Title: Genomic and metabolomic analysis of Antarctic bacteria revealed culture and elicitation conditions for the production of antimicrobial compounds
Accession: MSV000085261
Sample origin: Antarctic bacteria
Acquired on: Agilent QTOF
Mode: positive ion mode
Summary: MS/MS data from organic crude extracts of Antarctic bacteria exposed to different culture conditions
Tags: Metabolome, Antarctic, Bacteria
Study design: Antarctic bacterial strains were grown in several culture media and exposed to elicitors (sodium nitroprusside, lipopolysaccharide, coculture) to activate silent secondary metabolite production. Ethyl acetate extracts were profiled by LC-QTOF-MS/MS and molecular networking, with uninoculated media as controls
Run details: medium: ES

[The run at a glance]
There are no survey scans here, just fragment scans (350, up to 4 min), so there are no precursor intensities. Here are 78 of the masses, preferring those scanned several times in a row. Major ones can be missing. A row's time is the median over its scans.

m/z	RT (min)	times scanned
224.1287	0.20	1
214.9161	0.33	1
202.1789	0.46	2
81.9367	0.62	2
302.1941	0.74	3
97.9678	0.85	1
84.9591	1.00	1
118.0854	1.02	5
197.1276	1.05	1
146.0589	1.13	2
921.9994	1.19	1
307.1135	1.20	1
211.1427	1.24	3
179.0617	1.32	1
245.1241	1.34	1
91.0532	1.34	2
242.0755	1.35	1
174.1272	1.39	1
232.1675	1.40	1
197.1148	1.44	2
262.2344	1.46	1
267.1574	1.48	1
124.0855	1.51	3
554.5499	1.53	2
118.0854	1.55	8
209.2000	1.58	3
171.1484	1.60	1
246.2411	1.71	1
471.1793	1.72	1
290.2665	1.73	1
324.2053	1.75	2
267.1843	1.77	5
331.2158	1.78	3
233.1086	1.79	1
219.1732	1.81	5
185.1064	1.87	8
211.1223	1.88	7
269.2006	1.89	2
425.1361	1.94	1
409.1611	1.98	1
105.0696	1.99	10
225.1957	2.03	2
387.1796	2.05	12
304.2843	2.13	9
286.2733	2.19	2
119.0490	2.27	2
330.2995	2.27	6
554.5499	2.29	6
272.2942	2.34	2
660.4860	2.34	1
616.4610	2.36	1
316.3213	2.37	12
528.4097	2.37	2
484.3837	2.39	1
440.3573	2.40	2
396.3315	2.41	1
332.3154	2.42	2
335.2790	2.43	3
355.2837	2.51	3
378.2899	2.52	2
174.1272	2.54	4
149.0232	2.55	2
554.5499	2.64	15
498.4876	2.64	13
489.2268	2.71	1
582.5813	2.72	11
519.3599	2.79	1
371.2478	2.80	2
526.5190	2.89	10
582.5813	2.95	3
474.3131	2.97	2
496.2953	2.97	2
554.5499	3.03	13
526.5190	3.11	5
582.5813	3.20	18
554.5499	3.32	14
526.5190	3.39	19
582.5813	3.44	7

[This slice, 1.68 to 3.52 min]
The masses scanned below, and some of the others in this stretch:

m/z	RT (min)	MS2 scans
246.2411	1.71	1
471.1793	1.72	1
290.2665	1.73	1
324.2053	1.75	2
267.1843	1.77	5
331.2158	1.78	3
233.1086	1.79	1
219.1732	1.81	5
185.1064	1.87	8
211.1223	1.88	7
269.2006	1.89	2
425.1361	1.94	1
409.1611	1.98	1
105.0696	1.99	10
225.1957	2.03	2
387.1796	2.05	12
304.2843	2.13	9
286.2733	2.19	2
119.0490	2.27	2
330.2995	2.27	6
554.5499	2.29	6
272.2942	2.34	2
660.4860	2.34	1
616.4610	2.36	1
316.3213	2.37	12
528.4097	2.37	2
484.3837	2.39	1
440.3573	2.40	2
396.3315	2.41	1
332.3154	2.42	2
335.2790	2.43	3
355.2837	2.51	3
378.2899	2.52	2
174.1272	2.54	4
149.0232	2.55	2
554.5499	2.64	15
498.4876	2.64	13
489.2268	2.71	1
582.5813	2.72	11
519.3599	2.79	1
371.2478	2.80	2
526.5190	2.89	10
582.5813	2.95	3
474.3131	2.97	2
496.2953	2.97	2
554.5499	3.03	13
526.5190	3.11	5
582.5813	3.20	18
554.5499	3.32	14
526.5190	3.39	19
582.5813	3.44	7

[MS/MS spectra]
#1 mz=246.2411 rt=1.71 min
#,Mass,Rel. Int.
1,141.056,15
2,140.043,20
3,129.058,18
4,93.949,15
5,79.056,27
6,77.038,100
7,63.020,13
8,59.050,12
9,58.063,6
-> Ion formula probably C14H32NO2+. This scan alone may not settle the call.

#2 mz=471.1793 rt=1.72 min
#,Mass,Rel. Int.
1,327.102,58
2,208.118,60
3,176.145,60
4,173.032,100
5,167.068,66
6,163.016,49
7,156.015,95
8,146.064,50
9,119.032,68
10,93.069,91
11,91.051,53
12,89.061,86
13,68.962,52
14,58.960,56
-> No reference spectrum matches. Formula: undetermined. Fragments with one fitting formula: 89.061 C4H9O2+.

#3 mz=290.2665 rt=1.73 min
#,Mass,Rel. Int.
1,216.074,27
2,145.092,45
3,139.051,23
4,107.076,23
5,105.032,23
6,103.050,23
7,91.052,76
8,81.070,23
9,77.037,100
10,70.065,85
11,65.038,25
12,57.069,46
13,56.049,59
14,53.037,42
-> Ion formula C16H36NO3+; adduct and structure open. This scan alone may not settle the call.

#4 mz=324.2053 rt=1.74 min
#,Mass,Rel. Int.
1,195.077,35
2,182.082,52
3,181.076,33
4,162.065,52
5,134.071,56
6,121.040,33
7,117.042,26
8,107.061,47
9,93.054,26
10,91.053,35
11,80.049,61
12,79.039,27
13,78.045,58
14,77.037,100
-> Ion C20H26N3O+, likely [M+H]+ of C20H25N3O; structure open. This scan alone may not settle the call. Confidence 0.72.
Fragment ions:
  m/z 77.037 C6H5+
  m/z 80.049 C5H6N+
  m/z 91.053 C7H7+
  m/z 107.061 C6H7N2+
  m/z 121.040 C6H5N2O+
  m/z 134.071 C7H8N3+
  m/z 162.065 C8H8N3O+
  m/z 181.076 C12H9N2+

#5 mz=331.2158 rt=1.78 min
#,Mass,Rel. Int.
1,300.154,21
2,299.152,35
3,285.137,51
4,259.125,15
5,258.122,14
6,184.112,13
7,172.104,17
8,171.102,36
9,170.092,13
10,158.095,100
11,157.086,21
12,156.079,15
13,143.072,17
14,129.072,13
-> Ion formula probably C23H27N2+. This scan alone may not settle the call. Much of the strong signal is not assigned to this ion.

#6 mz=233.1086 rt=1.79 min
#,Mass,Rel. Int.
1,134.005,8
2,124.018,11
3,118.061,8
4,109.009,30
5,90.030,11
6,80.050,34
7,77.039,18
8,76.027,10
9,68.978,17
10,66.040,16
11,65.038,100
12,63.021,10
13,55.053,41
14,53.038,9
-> Ion formula probably C13H17N2S+. Confidence 0.67.
Structure candidates for C13H16N2S [M+H]+, most likely first:
  0.33 N-Cyclohexyl-1,3-benzothiazol-2-amine, c1ccc2sc(NC3CCCCC3)nc2c1
  0.67 other
Fragment ions:
  m/z 53.038 C4H5+
  m/z 55.053 C4H7+
  m/z 65.038 C5H5+
  m/z 68.978 C3HS+
  m/z 77.039 C6H5+
  m/z 80.050 C5H6N+
  m/z 109.009 C6H5S+
  m/z 134.005 C7H4NS+

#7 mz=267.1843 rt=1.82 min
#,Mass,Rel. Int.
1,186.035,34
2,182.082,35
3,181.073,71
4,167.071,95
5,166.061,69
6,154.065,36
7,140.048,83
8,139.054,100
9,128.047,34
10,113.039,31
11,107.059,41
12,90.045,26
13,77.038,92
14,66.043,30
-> Probably not a sample metabolite as such: calcium adduct ion, CaC14H29NO+. Confidence 0.55.

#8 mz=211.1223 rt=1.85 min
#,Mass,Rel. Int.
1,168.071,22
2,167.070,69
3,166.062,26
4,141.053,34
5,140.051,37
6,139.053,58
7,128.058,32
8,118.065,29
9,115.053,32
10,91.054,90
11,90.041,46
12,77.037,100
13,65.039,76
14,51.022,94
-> Ion C14H15N2+, likely [M+H]+ of C14H14N2; structure open. Confidence 0.87.
Structure candidates for C14H14N2 [M+H]+, most likely first:
  0.07 N,N-diphenylaziridin-1-amine, c1ccc(N(c2ccccc2)N2CC2)cc1
  0.05 2-ethenyl-1,1-diphenylhydrazine, C=CNN(c1ccccc1)c1ccccc1
  0.88 other
Fragment ions:
  m/z 51.022 C4H3+
  m/z 65.039 C5H5+
  m/z 77.037 C6H5+
  m/z 91.054 C7H7+
  m/z 115.053 C9H7+
  m/z 118.065 C8H8N+
  m/z 139.053 C11H7+

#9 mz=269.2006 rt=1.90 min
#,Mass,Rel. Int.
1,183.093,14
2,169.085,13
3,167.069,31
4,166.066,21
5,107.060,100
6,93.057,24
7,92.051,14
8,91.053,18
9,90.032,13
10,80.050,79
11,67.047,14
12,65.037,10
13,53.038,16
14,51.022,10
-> [M+H]+ of C18H24N2, probably 6PPD, CC(C)CC(C)Nc1ccc(Nc2ccccc2)cc1. Confidence 0.86.
Structure candidates for C18H24N2 [M+H]+, most likely first:
  0.86 6PPD, CC(C)CC(C)Nc1ccc(Nc2ccccc2)cc1
  0.04 4-N-hexan-2-yl-1-N-phenylbenzene-1,4-diamine, CCCCC(C)Nc1ccc(Nc2ccccc2)cc1
  0.10 other
Fragment ions:
  m/z 51.022 C4H3+
  m/z 53.038 C4H5+
  m/z 80.050 C5H6N+
  m/z 90.032 C6H4N+
  m/z 91.053 C7H7+
  m/z 92.051 C6H6N+
  m/z 107.060 C6H7N2+
  m/z 183.093 C12H11N2+

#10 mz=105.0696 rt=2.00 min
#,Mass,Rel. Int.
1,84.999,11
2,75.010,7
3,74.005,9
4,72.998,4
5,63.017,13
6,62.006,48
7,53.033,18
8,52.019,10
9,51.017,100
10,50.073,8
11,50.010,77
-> Ion formula C8H9+; adduct and structure open. Much of the strong signal is not assigned to this ion.

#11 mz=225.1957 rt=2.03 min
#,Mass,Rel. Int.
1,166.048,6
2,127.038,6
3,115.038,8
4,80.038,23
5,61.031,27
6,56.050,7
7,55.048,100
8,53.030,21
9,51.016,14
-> Ion formula C13H25N2O+; adduct and structure open. This scan alone may not settle the call. Much of the strong signal is not assigned to this ion.

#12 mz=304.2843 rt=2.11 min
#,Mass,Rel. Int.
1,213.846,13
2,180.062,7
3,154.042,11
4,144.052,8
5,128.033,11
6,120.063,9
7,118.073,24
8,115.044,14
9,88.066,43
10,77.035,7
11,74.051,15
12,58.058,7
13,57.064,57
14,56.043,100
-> Ion formula probably C17H38NO3+. This ion alone may not settle the call. Much of the strong signal is not assigned to this ion.

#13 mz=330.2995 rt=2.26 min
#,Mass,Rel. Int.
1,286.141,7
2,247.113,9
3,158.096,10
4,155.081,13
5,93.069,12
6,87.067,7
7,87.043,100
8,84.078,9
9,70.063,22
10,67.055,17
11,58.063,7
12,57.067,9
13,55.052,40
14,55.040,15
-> Ion formula C19H40NO3+; adduct and structure open. This scan alone may not settle the call. Confidence 0.95.
Fragment ions:
  m/z 58.063 C3H8N+
  m/z 67.055 C5H7+
  m/z 87.043 C4H7O2+
  m/z 93.069 C7H9+

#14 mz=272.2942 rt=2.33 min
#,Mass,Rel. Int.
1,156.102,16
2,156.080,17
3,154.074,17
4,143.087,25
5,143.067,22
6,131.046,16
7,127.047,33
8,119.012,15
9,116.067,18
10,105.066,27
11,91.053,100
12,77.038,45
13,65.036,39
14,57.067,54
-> Ion formula probably C17H38NO+. This scan alone may not settle the call. Much of the strong signal is not assigned to this ion.

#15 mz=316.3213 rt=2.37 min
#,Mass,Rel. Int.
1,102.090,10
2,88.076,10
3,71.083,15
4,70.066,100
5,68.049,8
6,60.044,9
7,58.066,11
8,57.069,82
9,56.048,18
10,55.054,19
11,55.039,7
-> Tentatively 2-[2-hydroxyethyl(pentadecyl)amino]ethanol, CCCCCCCCCCCCCCCN(CCO)CCO or a related isomer (C19H41NO2, [M+H]+). Confidence 0.55.
Fragment ions:
  m/z 55.054 C4H7+
  m/z 56.048 C3H6N+
  m/z 57.069 C4H9+
  m/z 58.066 C3H8N+
  m/z 60.044 C2H6NO+
  m/z 68.049 C4H6N+
  m/z 70.066 C4H8N+
  m/z 88.076 C4H10NO+
  m/z 102.090 C5H12NO+

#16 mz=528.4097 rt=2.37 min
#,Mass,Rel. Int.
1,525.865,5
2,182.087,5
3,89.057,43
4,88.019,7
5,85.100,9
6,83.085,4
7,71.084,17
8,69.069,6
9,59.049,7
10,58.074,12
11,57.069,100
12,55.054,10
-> Tentatively CCCCCCCCCCOCCOCCOCCOCCOCCOCCOCCOCCO or a related isomer (C26H54O9, [M+NH4]+). Confidence 0.61.
Fragment ions:
  m/z 55.054 C4H7+
  m/z 57.069 C4H9+
  m/z 59.049 C3H7O+
  m/z 69.069 C5H9+
  m/z 71.084 C5H11+
  m/z 83.085 C6H11+
  m/z 85.100 C6H13+

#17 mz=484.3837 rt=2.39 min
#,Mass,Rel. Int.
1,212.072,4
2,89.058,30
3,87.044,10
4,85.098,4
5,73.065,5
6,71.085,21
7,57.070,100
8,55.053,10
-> Tentatively CCCCCCCCCCOCCOCCOCCOCCOCCOCCOCCO or a related isomer (C24H50O8, [M+NH4]+). Confidence 0.50.
Fragment ions:
  m/z 55.053 C4H7+
  m/z 57.070 C4H9+
  m/z 71.085 C5H11+
  m/z 73.065 C4H9O+
  m/z 87.044 C4H7O2+
  m/z 89.058 C4H9O2+

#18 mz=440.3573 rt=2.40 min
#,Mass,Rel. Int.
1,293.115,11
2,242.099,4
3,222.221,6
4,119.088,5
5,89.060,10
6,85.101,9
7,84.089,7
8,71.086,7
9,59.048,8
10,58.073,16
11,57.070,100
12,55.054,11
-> Ion C22H50NO7+, likely [M+NH4]+ of C22H46O7; structure open. Confidence 0.81. Class: Organooxygen compounds.
Structure candidates for C22H46O7 [M+NH4]+, most likely first:
  0.50 CCCCCCCCCCOCCOCCOCCOCCOCCOCCO
  0.50 other
Fragment ions:
  m/z 55.054 C4H7+
  m/z 57.070 C4H9+
  m/z 59.048 C3H7O+
  m/z 71.086 C5H11+
  m/z 85.101 C6H13+
  m/z 89.060 C4H9O2+
  m/z 222.221 C15H28N+

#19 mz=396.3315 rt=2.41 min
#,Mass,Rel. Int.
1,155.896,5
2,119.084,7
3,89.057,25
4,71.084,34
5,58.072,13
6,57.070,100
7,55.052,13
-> Ion formula probably C20H46NO6+. Confidence 0.68.
Structure candidates for C20H42O6 [M+NH4]+, most likely first:
  0.16 2-[2-[2-[2-(2-decoxyethoxy)ethoxy]ethoxy]ethoxy]ethanol, CCCCCCCCCCOCCOCCOCCOCCOCCO
  0.06 CCCCC(CC)CCCOCCOCCOCCOCCOCCO
  0.04 CCCCCCC(C)CCOCCOCCOCCOCCOCCO
  0.74 other
Fragment ions:
  m/z 57.070 C4H9+
  m/z 71.084 C5H11+
  m/z 119.084 C9H11+

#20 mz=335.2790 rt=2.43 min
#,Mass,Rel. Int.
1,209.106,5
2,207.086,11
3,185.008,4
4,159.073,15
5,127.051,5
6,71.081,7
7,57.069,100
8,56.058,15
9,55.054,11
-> Ion C18H39O5+, likely [M+H]+ of C18H38O5; structure open. This scan alone may not settle the call. Confidence 0.92.
Structure candidates for C18H38O5 [M+H]+, most likely first:
  0.42 2-[2-[2-(2-decoxyethoxy)ethoxy]ethoxy]ethanol, CCCCCCCCCCOCCOCCOCCOCCO
  0.05 2-[2-[2-[2-(3-methylnonoxy)ethoxy]ethoxy]ethoxy]ethanol, CCCCCCC(C)CCOCCOCCOCCOCCO
  0.53 other
Fragment ions:
  m/z 55.054 C4H7+
  m/z 57.069 C4H9+

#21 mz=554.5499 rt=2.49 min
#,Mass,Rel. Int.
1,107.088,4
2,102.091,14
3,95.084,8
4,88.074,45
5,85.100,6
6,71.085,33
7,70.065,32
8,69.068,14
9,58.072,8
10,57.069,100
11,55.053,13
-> Ion formula probably C35H72NO3+. Confidence 0.88.
Fragment ions:
  m/z 55.053 C4H7+
  m/z 57.069 C4H9+
  m/z 69.068 C5H9+
  m/z 71.085 C5H11+
  m/z 85.100 C6H13+
  m/z 95.084 C7H11+

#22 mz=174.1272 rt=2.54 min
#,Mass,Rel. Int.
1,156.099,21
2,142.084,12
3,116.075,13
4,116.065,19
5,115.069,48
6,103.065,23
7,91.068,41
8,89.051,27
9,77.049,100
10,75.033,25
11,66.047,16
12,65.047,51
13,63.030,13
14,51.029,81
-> Ion formula C12H16N+; adduct and structure open. This scan alone may not settle the call. Much of the strong signal is not assigned to this ion.

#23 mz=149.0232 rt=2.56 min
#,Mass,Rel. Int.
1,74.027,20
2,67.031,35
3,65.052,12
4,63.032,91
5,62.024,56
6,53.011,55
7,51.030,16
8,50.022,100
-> Ion formula probably C8H5O3+. Much of the strong signal is not assigned to this ion.

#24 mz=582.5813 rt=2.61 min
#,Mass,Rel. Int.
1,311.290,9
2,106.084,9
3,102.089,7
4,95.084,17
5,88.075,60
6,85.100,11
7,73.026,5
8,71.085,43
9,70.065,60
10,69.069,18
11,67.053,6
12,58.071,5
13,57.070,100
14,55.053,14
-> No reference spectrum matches. Candidate ion formulas, none certain: C37H76NO3+ 0.78. If right, neutral C37H75NO3, [M+H]+. Assuming C37H76NO3+: fragment formulas: 311.290 C20H39O2+, 102.089 C5H12NO+, 95.084 C7H11+, 88.075 C4H10NO+, 85.100 C6H13+, 71.085 C5H11+, 70.065 C4H8N+, 69.069 C5H9+, 67.053 C5H7+, 57.070 C4H9+, 55.053 C4H7+.

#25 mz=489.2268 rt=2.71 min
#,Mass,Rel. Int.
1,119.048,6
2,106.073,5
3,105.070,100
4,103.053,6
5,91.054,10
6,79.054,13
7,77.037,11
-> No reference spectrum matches. Formula: undetermined. Fragments with one fitting formula: 91.054 C7H7+, 79.054 C6H7+.

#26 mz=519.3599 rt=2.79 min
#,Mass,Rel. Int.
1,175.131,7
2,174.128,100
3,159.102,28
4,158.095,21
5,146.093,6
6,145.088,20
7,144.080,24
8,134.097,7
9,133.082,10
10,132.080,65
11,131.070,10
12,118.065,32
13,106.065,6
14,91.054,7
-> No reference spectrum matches. Formula: undetermined. Fragments with one fitting formula: 174.128 C12H16N+, 118.065 C8H8N+, 106.065 C7H8N+.

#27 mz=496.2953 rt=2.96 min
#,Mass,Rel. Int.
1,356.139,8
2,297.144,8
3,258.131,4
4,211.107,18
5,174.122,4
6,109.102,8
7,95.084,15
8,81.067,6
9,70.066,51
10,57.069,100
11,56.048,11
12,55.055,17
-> Ion formula probably C28H44NNaO3P+. This ion alone may not settle the call. Confidence 0.78.
Fragment ions:
  m/z 55.055 C4H7+
  m/z 56.048 C3H6N+
  m/z 57.069 C4H9+
  m/z 70.066 C4H8N+
  m/z 109.102 C8H13+
  m/z 356.139 C18H24NNaO3P+

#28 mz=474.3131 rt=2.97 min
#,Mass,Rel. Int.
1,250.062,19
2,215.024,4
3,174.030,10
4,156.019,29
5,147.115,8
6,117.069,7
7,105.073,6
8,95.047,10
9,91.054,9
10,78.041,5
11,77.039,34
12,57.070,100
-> Ion formula probably C28H45NO3P+. Confidence 0.79.
Structure candidates for C28H44NO3P [M+H]+, most likely first:
  0.15 CC(C)(C)c1ccc(OP(N)(=O)Oc2ccc(C(C)(C)C)cc2C(C)(C)C)c(C(C)(C)C)c1 (in silico)
  0.85 other
Fragment ions:
  m/z 57.070 C4H9+
  m/z 77.039 C6H5+
  m/z 91.054 C7H7+
  m/z 117.069 C9H9+
  m/z 147.115 C11H15+
  m/z 174.030 C6H9NO3P+
  m/z 250.062 C12H13NO3P+

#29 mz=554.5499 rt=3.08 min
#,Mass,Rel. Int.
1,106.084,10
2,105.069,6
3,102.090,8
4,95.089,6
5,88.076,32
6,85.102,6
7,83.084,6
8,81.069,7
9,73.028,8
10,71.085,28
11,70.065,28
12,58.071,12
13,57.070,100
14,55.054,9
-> Ion formula probably C35H72NO3+. Confidence 0.88.
Fragment ions:
  m/z 55.054 C4H7+
  m/z 57.070 C4H9+
  m/z 71.085 C5H11+
  m/z 73.028 C3H5O2+
  m/z 81.069 C6H9+
  m/z 83.084 C6H11+
  m/z 85.102 C6H13+
  m/z 105.069 C8H9+

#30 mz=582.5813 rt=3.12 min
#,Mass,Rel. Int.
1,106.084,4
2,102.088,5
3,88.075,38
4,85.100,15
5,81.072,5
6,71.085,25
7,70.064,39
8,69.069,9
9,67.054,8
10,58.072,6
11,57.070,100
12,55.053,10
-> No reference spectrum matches. Candidate ion formulas, none certain: C37H76NO3+ 0.71. If right, neutral C37H75NO3, [M+H]+. Assuming C37H76NO3+: peaks explained: 88.075 C4H10NO+, 85.100 C6H13+, 71.085 C5H11+, 70.064 C4H8N+, 69.069 C5H9+, 67.054 C5H7+, 57.070 C4H9+, 55.053 C4H7+.

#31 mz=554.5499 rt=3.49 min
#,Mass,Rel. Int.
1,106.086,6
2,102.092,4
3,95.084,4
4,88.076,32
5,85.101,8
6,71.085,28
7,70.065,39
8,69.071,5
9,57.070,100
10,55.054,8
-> Ion formula probably C35H72NO3+. Confidence 0.88.
Fragment ions:
  m/z 55.054 C4H7+
  m/z 57.070 C4H9+
  m/z 69.071 C5H9+
  m/z 71.085 C5H11+
  m/z 85.101 C6H13+
  m/z 95.084 C7H11+

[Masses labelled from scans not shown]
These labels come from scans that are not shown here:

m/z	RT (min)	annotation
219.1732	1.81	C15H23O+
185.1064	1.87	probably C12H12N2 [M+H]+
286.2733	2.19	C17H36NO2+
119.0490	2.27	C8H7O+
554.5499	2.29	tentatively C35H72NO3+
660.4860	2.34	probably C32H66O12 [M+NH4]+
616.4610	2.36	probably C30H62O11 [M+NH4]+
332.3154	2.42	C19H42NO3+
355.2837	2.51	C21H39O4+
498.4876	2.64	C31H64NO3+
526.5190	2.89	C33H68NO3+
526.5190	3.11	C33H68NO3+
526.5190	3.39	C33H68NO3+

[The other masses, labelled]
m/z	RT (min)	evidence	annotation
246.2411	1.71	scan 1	tentatively C14H32NO2+
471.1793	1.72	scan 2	no label
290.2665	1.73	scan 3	probably C16H36NO3+
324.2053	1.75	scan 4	probably C20H25N3O [M+H]+
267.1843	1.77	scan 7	probably a calcium adduct ion
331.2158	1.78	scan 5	tentatively C23H27N2+ (the spectrum may be mixed)
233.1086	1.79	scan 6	tentatively C13H17N2S+
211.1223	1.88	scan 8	probably C14H14N2 [M+H]+
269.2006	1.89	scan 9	likely 6PPD, C18H24N2 [M+H]+, usually a lab contaminant
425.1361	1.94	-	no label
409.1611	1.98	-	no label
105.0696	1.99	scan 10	probably C8H9+ (the spectrum may be mixed)
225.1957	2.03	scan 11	probably C13H25N2O+ (the spectrum may be mixed)
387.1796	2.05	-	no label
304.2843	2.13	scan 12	tentatively C17H38NO3+ (the spectrum may be mixed)
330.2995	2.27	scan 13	probably C19H40NO3+
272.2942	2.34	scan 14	tentatively C17H38NO+ (the spectrum may be mixed)
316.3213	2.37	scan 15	tentatively 2-[2-hydroxyethyl(pentadecyl)amino]ethanol or an isomer, C19H41NO2 [M+H]+, usually a lab contaminant
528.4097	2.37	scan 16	tentatively CCCCCCCCCCOCCOCCOCCOCCOCCOCCOCCOCCO or an isomer, C26H54O9 [M+NH4]+, usually a lab contaminant
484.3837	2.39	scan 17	tentatively CCCCCCCCCCOCCOCCOCCOCCOCCOCCOCCO or an isomer, C24H50O8 [M+NH4]+, usually a lab contaminant
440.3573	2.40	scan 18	probably C22H46O7 [M+NH4]+
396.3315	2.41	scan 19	tentatively C20H46NO6+
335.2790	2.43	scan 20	probably C18H38O5 [M+H]+
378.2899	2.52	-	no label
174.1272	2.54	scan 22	probably C12H16N+ (the spectrum may be mixed)
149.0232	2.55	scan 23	tentatively C8H5O3+ (the spectrum may be mixed)
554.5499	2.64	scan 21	tentatively C35H72NO3+
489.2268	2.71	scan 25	no label
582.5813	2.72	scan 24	no label
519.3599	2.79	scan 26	no label
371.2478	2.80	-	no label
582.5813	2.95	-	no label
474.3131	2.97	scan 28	tentatively C28H45NO3P+
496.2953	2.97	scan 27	tentatively C28H44NNaO3P+
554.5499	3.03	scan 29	tentatively C35H72NO3+
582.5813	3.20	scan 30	no label
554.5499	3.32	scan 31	tentatively C35H72NO3+
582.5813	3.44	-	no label